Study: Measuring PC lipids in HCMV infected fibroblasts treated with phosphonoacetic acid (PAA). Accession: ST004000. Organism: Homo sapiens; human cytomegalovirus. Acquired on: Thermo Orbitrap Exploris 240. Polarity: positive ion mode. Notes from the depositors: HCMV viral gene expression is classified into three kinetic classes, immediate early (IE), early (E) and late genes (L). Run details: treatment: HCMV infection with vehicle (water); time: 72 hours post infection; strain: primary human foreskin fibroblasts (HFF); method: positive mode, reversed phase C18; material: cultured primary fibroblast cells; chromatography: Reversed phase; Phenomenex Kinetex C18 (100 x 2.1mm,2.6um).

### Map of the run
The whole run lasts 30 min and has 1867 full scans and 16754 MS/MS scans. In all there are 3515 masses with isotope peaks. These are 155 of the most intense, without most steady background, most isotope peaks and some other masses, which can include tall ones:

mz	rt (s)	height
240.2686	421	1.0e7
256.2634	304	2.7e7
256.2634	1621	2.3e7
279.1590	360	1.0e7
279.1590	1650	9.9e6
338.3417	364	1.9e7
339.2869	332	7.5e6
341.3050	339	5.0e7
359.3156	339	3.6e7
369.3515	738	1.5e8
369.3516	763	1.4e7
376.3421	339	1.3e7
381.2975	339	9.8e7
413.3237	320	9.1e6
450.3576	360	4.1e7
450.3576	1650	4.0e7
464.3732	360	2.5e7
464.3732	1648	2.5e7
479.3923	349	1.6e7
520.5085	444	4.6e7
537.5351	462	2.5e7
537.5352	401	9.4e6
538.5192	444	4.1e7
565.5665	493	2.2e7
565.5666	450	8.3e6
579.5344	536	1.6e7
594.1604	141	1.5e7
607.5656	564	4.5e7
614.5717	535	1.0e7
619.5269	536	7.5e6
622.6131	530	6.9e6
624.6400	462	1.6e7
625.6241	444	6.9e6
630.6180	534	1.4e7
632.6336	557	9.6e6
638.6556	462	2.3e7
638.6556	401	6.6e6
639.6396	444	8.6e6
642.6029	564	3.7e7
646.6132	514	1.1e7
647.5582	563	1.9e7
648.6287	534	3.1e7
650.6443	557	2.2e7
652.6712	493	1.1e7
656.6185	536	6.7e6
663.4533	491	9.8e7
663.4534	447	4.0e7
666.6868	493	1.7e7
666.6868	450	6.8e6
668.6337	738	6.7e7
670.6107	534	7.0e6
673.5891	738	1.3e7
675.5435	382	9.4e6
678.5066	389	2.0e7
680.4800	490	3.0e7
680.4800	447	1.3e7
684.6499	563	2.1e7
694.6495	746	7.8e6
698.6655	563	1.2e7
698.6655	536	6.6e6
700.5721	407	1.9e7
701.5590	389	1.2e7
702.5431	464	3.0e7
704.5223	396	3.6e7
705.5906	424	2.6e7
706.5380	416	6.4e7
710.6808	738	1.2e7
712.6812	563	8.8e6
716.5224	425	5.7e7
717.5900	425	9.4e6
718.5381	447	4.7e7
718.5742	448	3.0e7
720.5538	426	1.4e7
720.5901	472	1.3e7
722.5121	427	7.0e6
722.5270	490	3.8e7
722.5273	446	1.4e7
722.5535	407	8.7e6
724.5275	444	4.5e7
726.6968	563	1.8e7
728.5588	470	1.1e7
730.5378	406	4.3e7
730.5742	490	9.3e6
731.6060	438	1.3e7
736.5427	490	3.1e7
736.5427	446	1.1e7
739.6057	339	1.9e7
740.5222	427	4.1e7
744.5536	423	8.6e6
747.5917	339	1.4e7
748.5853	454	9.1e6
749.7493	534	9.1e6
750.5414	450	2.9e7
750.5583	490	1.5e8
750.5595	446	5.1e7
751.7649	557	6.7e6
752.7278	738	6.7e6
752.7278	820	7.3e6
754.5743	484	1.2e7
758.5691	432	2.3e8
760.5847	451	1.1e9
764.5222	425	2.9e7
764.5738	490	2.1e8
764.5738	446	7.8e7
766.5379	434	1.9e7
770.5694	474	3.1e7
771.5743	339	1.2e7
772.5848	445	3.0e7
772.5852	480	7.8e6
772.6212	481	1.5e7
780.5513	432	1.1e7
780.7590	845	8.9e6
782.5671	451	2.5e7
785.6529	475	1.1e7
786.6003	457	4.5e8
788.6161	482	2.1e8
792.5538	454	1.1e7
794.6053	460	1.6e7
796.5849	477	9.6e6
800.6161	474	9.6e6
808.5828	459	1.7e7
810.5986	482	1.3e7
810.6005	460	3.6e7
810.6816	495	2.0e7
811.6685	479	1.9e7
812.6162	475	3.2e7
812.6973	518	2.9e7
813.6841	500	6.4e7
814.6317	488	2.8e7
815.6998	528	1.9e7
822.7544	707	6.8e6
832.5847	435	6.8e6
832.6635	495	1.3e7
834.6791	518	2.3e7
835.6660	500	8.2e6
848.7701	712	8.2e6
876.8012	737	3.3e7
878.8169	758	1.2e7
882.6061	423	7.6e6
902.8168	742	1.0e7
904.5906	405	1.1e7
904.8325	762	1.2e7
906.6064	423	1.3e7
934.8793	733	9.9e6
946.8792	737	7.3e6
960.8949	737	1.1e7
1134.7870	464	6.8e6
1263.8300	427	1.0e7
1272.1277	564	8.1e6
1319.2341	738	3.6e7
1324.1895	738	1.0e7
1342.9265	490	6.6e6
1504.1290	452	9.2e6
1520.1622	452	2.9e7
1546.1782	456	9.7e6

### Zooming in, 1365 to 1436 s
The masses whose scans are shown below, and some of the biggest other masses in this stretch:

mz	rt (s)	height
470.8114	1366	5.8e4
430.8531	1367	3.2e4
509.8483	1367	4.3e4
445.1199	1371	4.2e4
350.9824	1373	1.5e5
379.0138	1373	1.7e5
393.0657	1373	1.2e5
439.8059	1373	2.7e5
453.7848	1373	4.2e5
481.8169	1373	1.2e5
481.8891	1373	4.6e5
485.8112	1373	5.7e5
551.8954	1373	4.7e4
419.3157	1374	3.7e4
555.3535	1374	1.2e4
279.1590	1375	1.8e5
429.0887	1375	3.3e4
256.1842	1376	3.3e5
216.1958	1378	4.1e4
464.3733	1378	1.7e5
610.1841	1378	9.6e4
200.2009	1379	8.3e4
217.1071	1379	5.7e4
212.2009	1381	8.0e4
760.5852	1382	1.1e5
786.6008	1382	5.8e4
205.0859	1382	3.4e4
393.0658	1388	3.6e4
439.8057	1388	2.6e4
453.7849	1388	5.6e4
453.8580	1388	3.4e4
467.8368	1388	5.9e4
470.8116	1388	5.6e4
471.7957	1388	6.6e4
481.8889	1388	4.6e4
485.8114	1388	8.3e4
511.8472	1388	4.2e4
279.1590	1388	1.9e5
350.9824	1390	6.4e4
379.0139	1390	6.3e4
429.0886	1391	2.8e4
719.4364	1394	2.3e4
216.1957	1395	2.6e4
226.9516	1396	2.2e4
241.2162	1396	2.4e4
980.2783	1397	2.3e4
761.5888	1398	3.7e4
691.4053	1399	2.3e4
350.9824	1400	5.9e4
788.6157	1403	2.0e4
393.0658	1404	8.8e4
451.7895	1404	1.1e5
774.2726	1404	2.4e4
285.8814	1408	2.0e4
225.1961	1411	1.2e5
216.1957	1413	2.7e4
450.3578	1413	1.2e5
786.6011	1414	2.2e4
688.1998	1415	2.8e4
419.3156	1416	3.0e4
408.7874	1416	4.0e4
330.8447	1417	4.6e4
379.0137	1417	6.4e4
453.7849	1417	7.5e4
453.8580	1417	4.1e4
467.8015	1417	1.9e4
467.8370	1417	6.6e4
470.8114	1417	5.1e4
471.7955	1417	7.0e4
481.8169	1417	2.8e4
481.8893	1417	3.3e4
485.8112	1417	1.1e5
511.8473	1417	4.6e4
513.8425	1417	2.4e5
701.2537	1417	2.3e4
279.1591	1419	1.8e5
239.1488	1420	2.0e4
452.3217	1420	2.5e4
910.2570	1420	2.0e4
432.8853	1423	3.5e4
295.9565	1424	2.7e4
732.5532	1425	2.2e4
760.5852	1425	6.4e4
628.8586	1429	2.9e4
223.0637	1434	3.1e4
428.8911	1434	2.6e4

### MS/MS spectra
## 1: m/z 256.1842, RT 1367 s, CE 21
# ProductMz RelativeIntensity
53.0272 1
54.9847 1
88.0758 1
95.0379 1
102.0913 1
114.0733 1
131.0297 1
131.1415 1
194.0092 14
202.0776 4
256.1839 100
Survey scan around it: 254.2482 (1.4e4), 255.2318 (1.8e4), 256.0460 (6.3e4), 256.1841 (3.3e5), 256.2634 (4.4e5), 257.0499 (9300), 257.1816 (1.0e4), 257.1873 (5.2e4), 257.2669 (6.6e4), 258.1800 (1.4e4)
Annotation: No confident formula. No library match. The spectrum may be mixed.

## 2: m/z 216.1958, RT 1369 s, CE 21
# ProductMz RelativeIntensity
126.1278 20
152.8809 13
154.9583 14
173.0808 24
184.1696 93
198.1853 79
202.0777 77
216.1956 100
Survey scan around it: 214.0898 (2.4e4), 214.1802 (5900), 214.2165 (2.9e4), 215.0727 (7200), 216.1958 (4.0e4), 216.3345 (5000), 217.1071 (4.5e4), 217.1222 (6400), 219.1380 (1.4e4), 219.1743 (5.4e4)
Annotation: Ion formula C12H26NO2+; adduct and structure open. (p = 0.98).
Peaks:
- m/z 216.1956 precursor
- m/z 198.1853 C12H24NO+ (H2O lost)
- m/z 184.1696 C11H22NO+ (CH4O lost)
- m/z 126.1278 C8H16N+ (C4H10O2 lost)

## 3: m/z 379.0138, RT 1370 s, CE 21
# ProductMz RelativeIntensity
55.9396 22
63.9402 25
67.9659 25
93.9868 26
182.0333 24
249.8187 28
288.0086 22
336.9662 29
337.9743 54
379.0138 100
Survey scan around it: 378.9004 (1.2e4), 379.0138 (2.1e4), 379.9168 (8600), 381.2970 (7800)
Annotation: Likely inorganic or metal-containing ion. (p = 0.65)

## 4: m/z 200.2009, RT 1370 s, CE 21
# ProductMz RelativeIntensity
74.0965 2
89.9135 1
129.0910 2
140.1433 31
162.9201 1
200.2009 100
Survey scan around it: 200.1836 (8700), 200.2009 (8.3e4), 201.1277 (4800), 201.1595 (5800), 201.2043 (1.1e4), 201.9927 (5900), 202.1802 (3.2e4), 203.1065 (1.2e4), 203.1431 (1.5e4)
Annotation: C12H26NO+; most likely C12H25NO as [M+H]+. No structure assigned. (p = 0.77).
Peaks:
- m/z 200.2009 precursor
- m/z 140.1433 C9H18N+ (C3H8O lost)
- m/z 74.0965 C4H12N+

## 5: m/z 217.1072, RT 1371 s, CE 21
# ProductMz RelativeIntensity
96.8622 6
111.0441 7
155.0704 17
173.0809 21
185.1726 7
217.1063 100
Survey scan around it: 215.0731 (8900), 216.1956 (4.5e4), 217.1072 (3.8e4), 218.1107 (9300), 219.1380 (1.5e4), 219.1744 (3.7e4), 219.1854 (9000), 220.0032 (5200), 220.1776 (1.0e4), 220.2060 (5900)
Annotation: Ion formula probably C10H17O5+. This spectrum alone may not be enough to confirm it. (p = 0.80).
Peaks:
- m/z 217.1063 precursor
- m/z 173.0809 C8H13O4+ (C2H4O lost)
- m/z 155.0704 C8H11O3+ (C2H6O2 lost)
- m/z 111.0441 C6H7O2+
Ranked candidates:
- bis(2-hydroxyethyl) hexanedioate, O=C(CCCCC(=O)OCCO)OCCO as [M+H-H2O]+, p=10%
- Lactone G (AA-DEG), O=C1CCCCC(=O)OCCOCCO1 as [M+H]+, p=10%
- 6-[2-(2-hydroxyethoxy)ethoxy]-6-oxohexanoic acid, O=C(O)CCCCC(=O)OCCOCCO as [M+H-H2O]+, p=7%
- none of these, p=73%

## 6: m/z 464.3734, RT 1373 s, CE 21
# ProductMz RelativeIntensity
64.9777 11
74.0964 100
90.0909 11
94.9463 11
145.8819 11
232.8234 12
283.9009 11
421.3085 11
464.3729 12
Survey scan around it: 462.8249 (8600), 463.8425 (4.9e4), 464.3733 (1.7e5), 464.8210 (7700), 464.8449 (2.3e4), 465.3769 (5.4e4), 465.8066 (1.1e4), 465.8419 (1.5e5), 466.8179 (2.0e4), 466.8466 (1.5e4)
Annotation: Ion formula probably C28H50NO4+. (p = 0.74).
Peaks:
- m/z 464.3729 precursor
- m/z 90.0909 C4H12NO+
- m/z 74.0964 C4H12N+

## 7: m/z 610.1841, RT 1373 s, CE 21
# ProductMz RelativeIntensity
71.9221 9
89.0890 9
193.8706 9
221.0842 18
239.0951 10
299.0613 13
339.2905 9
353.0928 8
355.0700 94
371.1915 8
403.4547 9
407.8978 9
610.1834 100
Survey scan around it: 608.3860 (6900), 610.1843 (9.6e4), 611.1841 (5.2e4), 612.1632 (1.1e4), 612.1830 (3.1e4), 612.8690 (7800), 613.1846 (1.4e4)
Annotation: Likely siloxane background ion. This scan alone may not settle the call. (p = 0.93)

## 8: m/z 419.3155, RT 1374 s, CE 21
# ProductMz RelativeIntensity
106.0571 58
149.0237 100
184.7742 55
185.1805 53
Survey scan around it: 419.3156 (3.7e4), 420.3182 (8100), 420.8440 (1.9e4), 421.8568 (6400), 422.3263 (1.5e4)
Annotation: Ion formula probably C26H43O4+. Some main peaks are unassigned, so the spectrum may be mixed.

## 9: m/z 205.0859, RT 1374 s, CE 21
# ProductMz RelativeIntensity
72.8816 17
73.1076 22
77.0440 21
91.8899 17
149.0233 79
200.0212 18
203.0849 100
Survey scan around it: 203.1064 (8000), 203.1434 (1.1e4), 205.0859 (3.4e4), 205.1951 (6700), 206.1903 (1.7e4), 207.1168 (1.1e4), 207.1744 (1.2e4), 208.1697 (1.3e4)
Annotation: Ion formula probably C12H13O3+.

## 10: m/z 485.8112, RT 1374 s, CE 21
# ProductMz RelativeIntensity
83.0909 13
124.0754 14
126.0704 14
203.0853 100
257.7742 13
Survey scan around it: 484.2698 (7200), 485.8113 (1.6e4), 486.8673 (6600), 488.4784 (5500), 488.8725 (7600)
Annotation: Likely inorganic or metal-containing ion. This scan alone may not settle the call. (p = 0.78)

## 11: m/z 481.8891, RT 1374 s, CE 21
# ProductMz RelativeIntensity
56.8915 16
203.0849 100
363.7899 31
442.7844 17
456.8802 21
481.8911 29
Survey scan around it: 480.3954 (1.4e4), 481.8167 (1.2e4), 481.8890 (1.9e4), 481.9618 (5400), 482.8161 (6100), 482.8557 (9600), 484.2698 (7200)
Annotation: Likely inorganic or metal-containing ion. (p = 0.65)

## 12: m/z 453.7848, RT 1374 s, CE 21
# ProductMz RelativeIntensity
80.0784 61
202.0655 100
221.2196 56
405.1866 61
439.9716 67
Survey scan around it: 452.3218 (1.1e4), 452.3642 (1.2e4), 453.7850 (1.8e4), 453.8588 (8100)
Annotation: Likely inorganic or metal-containing ion. This scan alone may not settle the call. (p = 0.78)

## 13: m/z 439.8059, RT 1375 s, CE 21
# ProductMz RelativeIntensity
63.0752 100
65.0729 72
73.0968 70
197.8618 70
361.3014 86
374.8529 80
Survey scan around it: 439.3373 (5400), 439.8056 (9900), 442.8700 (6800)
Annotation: Likely inorganic or metal-containing ion. This scan alone may not settle the call. (p = 0.78)

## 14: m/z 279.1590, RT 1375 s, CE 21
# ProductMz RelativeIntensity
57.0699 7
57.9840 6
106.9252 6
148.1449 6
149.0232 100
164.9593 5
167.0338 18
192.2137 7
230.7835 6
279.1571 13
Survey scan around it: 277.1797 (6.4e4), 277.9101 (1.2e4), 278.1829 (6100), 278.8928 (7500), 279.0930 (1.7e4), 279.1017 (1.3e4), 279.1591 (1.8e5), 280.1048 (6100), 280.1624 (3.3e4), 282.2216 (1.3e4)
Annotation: Tentatively MEHP, CCCCC(CC)COC(=O)c1ccccc1C(=O)O (C16H22O4, [M+H]+). (p = 0.65).
Peaks:
- m/z 279.1571 precursor
- m/z 167.0338 C8H7O4+
- m/z 149.0232 C8H5O3+
- m/z 57.0699 C4H9+
Ranked candidates for C16H22O4 [M+H]+:
- MEHP, CCCCC(CC)COC(=O)c1ccccc1C(=O)O, p=65%
- Octyl hydrogen phthalate, CCCCCCCCOC(=O)c1ccccc1C(=O)O, p=4%
- none of these, p=31%

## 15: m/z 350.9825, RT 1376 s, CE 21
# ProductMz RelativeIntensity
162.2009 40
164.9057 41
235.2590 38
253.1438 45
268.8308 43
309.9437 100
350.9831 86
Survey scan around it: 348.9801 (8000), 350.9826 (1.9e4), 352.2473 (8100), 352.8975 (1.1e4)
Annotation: Likely inorganic or metal-containing ion. This scan alone may not settle the call. (p = 0.78)

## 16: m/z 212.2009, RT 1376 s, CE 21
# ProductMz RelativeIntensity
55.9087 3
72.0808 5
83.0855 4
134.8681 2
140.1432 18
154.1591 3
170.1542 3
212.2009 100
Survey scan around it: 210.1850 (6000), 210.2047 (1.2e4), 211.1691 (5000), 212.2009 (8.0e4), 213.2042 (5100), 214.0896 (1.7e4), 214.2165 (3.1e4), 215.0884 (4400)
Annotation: Ion formula C13H26NO+; adduct and structure open. (p = 1.00).
Peaks:
- m/z 212.2009 precursor
- m/z 170.1542 C10H20NO+ (C3H6 lost)
- m/z 154.1591 C10H20N+ (C3H6O lost)
- m/z 140.1432 C9H18N+ (C4H8O lost)
- m/z 83.0855 C6H11+
- m/z 72.0808 C4H10N+

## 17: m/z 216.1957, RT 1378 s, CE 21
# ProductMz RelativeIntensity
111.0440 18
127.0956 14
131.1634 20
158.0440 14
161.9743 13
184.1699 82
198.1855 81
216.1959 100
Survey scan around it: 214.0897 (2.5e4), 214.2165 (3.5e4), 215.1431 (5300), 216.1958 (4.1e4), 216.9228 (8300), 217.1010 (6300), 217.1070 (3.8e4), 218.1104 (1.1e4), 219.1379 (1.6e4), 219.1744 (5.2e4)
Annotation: C12H26NO2+; most likely C12H25NO2 as [M+H]+. No structure assigned. (p = 0.94).
Peaks:
- m/z 216.1959 precursor
- m/z 198.1855 C12H24NO+ (H2O lost)
- m/z 184.1699 C11H22NO+ (CH4O lost)

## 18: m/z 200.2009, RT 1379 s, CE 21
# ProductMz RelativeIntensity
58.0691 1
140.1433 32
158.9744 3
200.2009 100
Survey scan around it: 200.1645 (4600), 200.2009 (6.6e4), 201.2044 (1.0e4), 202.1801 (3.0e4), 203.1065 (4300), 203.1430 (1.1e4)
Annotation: Ion formula C12H26NO+; adduct and structure open. (p = 0.99).
Peaks:
- m/z 200.2009 precursor
- m/z 140.1433 C9H18N+ (C3H8O lost)

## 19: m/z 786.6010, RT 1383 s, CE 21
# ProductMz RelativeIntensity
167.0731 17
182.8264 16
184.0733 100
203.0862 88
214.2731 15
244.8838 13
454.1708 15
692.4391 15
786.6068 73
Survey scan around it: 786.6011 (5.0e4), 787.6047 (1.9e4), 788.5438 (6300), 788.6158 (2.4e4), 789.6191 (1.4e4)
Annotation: Level 3: PC 36:2 | C44H84NO8P | [M+H]+.
Peaks:
- m/z 786.6068 precursor
- m/z 203.0862 C16H11+
- m/z 184.0733 C5H15NO4P+
- m/z 167.0731 C12H9N+•

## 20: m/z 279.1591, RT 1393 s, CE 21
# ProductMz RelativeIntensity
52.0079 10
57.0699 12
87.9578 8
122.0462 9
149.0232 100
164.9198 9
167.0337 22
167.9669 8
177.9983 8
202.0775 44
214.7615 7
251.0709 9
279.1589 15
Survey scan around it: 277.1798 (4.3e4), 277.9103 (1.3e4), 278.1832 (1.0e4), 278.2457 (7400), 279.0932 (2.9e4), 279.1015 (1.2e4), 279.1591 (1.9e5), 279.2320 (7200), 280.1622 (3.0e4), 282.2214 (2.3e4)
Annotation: C16H23O4+; most likely C16H22O4 as [M+H]+. No structure assigned. (p = 0.86). Class: Benzene and substituted derivatives.
Peaks:
- m/z 279.1589 precursor
- m/z 167.0337 C8H7O4+
- m/z 149.0232 C8H5O3+
- m/z 57.0699 C4H9+
Ranked candidates for C16H22O4 [M+H]+:
- Octyl hydrogen phthalate, CCCCCCCCOC(=O)c1ccccc1C(=O)O, p=18%
- Diisobutyl phthalate, CC(C)COC(=O)c1ccccc1C(=O)OCC(C)C, p=8%
- Dibutyl phthalate, CCCCOC(=O)c1ccccc1C(=O)OCCCC, p=4%
- none of these, p=70%

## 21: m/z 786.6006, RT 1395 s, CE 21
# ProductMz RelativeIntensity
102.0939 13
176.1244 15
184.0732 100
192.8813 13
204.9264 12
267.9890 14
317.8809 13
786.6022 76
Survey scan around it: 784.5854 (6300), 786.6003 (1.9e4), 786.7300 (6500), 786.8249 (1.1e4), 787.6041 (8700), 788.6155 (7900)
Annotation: PC 36:2, C44H84NO8P, [M+H]+; phosphatidylcholine by its class-specific fragments.
Peaks:
- m/z 786.6022 precursor
- m/z 184.0732 C5H15NO4P+

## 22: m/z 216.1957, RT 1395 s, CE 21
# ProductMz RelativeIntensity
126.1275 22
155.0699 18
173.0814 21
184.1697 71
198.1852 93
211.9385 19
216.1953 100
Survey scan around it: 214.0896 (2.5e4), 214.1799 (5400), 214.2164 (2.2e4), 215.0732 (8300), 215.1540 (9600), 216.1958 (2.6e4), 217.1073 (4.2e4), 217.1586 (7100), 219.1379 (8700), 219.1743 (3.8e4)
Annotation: C12H26NO2+; most likely C12H25NO2 as [M+H]+. No structure assigned. (p = 0.90).
Peaks:
- m/z 216.1953 precursor
- m/z 198.1852 C12H24NO+ (H2O lost)
- m/z 184.1697 C11H22NO+ (CH4O lost)
- m/z 126.1275 C8H16N+ (C4H10O2 lost)

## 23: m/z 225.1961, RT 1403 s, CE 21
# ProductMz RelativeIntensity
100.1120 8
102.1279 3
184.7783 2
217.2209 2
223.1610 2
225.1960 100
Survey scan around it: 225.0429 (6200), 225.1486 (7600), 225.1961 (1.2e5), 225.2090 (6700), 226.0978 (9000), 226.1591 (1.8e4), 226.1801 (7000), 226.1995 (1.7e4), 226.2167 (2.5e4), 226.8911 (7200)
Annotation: Ion formula C13H25N2O+; adduct and structure open. (p = 0.96).
Peaks:
- m/z 225.1960 precursor
- m/z 102.1279 C6H16N+
- m/z 100.1120 C6H14N+
Ranked candidates for C13H24N2O [M+H]+:
- Dicyclohexylurea, O=C(NC1CCCCC1)NC1CCCCC1, p=36%
- none of these, p=64%

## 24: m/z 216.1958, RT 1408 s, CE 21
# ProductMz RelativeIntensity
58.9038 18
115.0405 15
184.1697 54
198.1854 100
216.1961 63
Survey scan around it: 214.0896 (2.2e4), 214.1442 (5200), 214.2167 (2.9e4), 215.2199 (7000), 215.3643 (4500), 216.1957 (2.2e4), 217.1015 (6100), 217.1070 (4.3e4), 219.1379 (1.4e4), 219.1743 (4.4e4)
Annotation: Ion formula C12H26NO2+; adduct and structure open. (p = 0.99).
Peaks:
- m/z 216.1961 precursor
- m/z 198.1854 C12H24NO+ (H2O lost)
- m/z 184.1697 C11H22NO+ (CH4O lost)

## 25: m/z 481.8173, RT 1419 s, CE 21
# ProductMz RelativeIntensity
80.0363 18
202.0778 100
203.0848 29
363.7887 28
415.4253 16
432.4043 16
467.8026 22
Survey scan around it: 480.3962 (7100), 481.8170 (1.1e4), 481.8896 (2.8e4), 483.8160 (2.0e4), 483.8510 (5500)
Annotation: Likely inorganic or metal-containing ion. This scan alone may not settle the call. (p = 0.78) The spectrum may be mixed.

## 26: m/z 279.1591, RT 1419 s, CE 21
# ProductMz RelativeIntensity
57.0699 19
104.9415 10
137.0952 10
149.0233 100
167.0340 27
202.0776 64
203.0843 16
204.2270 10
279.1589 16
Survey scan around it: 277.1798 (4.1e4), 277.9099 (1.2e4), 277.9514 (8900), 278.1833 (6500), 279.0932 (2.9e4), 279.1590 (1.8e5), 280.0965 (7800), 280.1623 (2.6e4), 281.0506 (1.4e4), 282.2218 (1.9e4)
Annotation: Ion formula C16H23O4+; adduct and structure open. (p = 0.94). Class: Benzene and substituted derivatives. This scan alone may not settle the call.
Peaks:
- m/z 279.1589 precursor
- m/z 167.0340 C8H7O4+
- m/z 149.0233 C8H5O3+
- m/z 137.0952 C9H13O+
- m/z 57.0699 C4H9+
Ranked candidates for C16H22O4 [M+H]+:
- Diisobutyl phthalate, CC(C)COC(=O)c1ccccc1C(=O)OCC(C)C, p=17%
- none of these, p=83%

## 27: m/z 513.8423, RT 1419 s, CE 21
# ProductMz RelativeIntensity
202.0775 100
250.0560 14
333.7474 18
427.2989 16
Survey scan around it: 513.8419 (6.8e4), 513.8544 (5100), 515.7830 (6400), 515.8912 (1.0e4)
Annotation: Likely inorganic or metal-containing ion. This scan alone may not settle the call. (p = 0.78)

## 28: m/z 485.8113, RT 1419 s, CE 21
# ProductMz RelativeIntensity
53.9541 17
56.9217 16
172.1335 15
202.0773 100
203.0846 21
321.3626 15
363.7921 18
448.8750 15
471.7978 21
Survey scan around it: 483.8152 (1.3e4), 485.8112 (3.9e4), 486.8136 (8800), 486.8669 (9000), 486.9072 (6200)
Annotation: Likely inorganic or metal-containing ion. This scan alone may not settle the call. (p = 0.78)

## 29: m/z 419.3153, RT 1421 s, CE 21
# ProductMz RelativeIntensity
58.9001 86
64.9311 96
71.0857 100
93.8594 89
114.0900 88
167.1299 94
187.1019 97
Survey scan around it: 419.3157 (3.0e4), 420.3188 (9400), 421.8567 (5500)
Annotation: Ion formula probably C26H43O4+. This scan alone may not settle the call. Some main peaks are unassigned, so the spectrum may be mixed.

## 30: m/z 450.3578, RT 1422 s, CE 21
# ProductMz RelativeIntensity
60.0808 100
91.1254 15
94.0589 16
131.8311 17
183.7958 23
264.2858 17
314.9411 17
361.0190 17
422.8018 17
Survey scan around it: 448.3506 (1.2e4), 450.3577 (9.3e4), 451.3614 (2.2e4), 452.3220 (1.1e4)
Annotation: Ion formula probably C27H48NO4+. Some main peaks are unassigned, so the spectrum may be mixed.

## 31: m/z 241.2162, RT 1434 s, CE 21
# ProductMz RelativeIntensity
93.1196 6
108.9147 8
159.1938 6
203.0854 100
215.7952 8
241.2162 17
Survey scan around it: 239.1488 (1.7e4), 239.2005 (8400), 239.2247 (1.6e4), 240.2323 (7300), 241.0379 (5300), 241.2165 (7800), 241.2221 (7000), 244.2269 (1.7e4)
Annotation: Ion formula probably C15H29O2+. Some main peaks are unassigned, so the spectrum may be mixed. The spectrum may be mixed.

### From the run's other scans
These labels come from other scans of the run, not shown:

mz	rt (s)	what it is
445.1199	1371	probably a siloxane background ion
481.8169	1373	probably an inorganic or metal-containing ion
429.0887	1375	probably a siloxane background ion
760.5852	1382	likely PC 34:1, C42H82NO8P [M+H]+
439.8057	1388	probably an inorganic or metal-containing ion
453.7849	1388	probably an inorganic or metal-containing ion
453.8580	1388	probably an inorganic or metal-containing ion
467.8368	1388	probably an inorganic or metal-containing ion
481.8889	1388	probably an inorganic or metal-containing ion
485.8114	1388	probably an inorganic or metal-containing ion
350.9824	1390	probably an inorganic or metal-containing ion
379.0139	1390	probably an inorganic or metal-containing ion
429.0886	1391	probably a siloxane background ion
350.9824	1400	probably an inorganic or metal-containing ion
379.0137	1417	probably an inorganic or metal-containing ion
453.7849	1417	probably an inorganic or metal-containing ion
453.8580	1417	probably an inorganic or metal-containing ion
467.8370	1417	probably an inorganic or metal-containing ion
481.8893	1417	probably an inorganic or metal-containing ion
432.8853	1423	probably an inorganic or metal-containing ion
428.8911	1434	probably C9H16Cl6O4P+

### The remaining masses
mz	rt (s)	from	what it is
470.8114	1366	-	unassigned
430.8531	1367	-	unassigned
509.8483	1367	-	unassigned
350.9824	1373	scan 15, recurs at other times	probably an inorganic or metal-containing ion (perhaps background, or a peak's tail)
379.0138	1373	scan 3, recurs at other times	probably an inorganic or metal-containing ion (perhaps background, or a peak's tail)
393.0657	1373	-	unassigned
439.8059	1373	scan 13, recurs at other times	probably an inorganic or metal-containing ion (perhaps background, or a peak's tail)
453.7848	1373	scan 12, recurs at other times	probably an inorganic or metal-containing ion (perhaps background, or a peak's tail)
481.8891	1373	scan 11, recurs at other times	probably an inorganic or metal-containing ion (perhaps background, or a peak's tail)
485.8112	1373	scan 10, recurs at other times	probably an inorganic or metal-containing ion (perhaps background, or a peak's tail)
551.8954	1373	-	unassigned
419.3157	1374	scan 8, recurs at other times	tentatively C26H43O4+ (the spectrum may be mixed) (perhaps background, or a peak's tail)
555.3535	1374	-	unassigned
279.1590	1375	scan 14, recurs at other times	tentatively MEHP, C16H22O4 [M+H]+, usually a lab contaminant (perhaps background, or a peak's tail)
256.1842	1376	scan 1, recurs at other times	unassigned (perhaps background, or a peak's tail)
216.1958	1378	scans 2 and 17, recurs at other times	probably C12H25NO2 [M+H]+ (perhaps background, or a peak's tail)
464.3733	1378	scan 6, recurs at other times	tentatively C28H50NO4+ (perhaps background, or a peak's tail)
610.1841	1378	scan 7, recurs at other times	probably a siloxane background ion (perhaps background, or a peak's tail)
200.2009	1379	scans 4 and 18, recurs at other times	probably C12H25NO [M+H]+ (perhaps background, or a peak's tail)
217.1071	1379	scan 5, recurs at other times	tentatively C10H17O5+ (perhaps background, or a peak's tail)
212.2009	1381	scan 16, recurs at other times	C13H26NO+ (perhaps background, or a peak's tail)
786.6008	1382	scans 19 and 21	PC 36:2, C44H84NO8P [M+H]+
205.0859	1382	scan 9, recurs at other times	tentatively C12H13O3+ (perhaps background, or a peak's tail)
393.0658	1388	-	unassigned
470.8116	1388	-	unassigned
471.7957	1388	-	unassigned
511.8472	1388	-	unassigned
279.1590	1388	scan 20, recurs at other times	probably C16H22O4 [M+H]+ (perhaps background, or a peak's tail)
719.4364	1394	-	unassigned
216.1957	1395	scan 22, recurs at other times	probably C12H25NO2 [M+H]+ (perhaps background, or a peak's tail)
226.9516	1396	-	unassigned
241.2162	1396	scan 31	tentatively C15H29O2+ (the spectrum may be mixed)
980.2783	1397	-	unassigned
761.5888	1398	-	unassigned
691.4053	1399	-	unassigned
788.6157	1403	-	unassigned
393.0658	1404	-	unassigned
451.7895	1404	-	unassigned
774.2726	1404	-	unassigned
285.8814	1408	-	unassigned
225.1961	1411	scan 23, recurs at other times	C13H25N2O+ (perhaps background, or a peak's tail)
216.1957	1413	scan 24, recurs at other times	C12H26NO2+ (perhaps background, or a peak's tail)
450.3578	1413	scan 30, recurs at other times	tentatively C27H48NO4+ (the spectrum may be mixed) (perhaps background, or a peak's tail)
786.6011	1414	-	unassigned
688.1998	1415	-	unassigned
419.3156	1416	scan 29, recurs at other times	tentatively C26H43O4+ (the spectrum may be mixed) (perhaps background, or a peak's tail)
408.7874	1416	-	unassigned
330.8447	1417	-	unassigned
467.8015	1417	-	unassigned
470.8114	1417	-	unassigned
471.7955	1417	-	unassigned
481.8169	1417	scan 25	probably an inorganic or metal-containing ion
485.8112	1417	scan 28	probably an inorganic or metal-containing ion
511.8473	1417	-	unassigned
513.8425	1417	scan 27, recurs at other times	probably an inorganic or metal-containing ion (perhaps background, or a peak's tail)
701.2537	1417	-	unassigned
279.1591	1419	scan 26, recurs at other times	probably C16H23O4+ (perhaps background, or a peak's tail)
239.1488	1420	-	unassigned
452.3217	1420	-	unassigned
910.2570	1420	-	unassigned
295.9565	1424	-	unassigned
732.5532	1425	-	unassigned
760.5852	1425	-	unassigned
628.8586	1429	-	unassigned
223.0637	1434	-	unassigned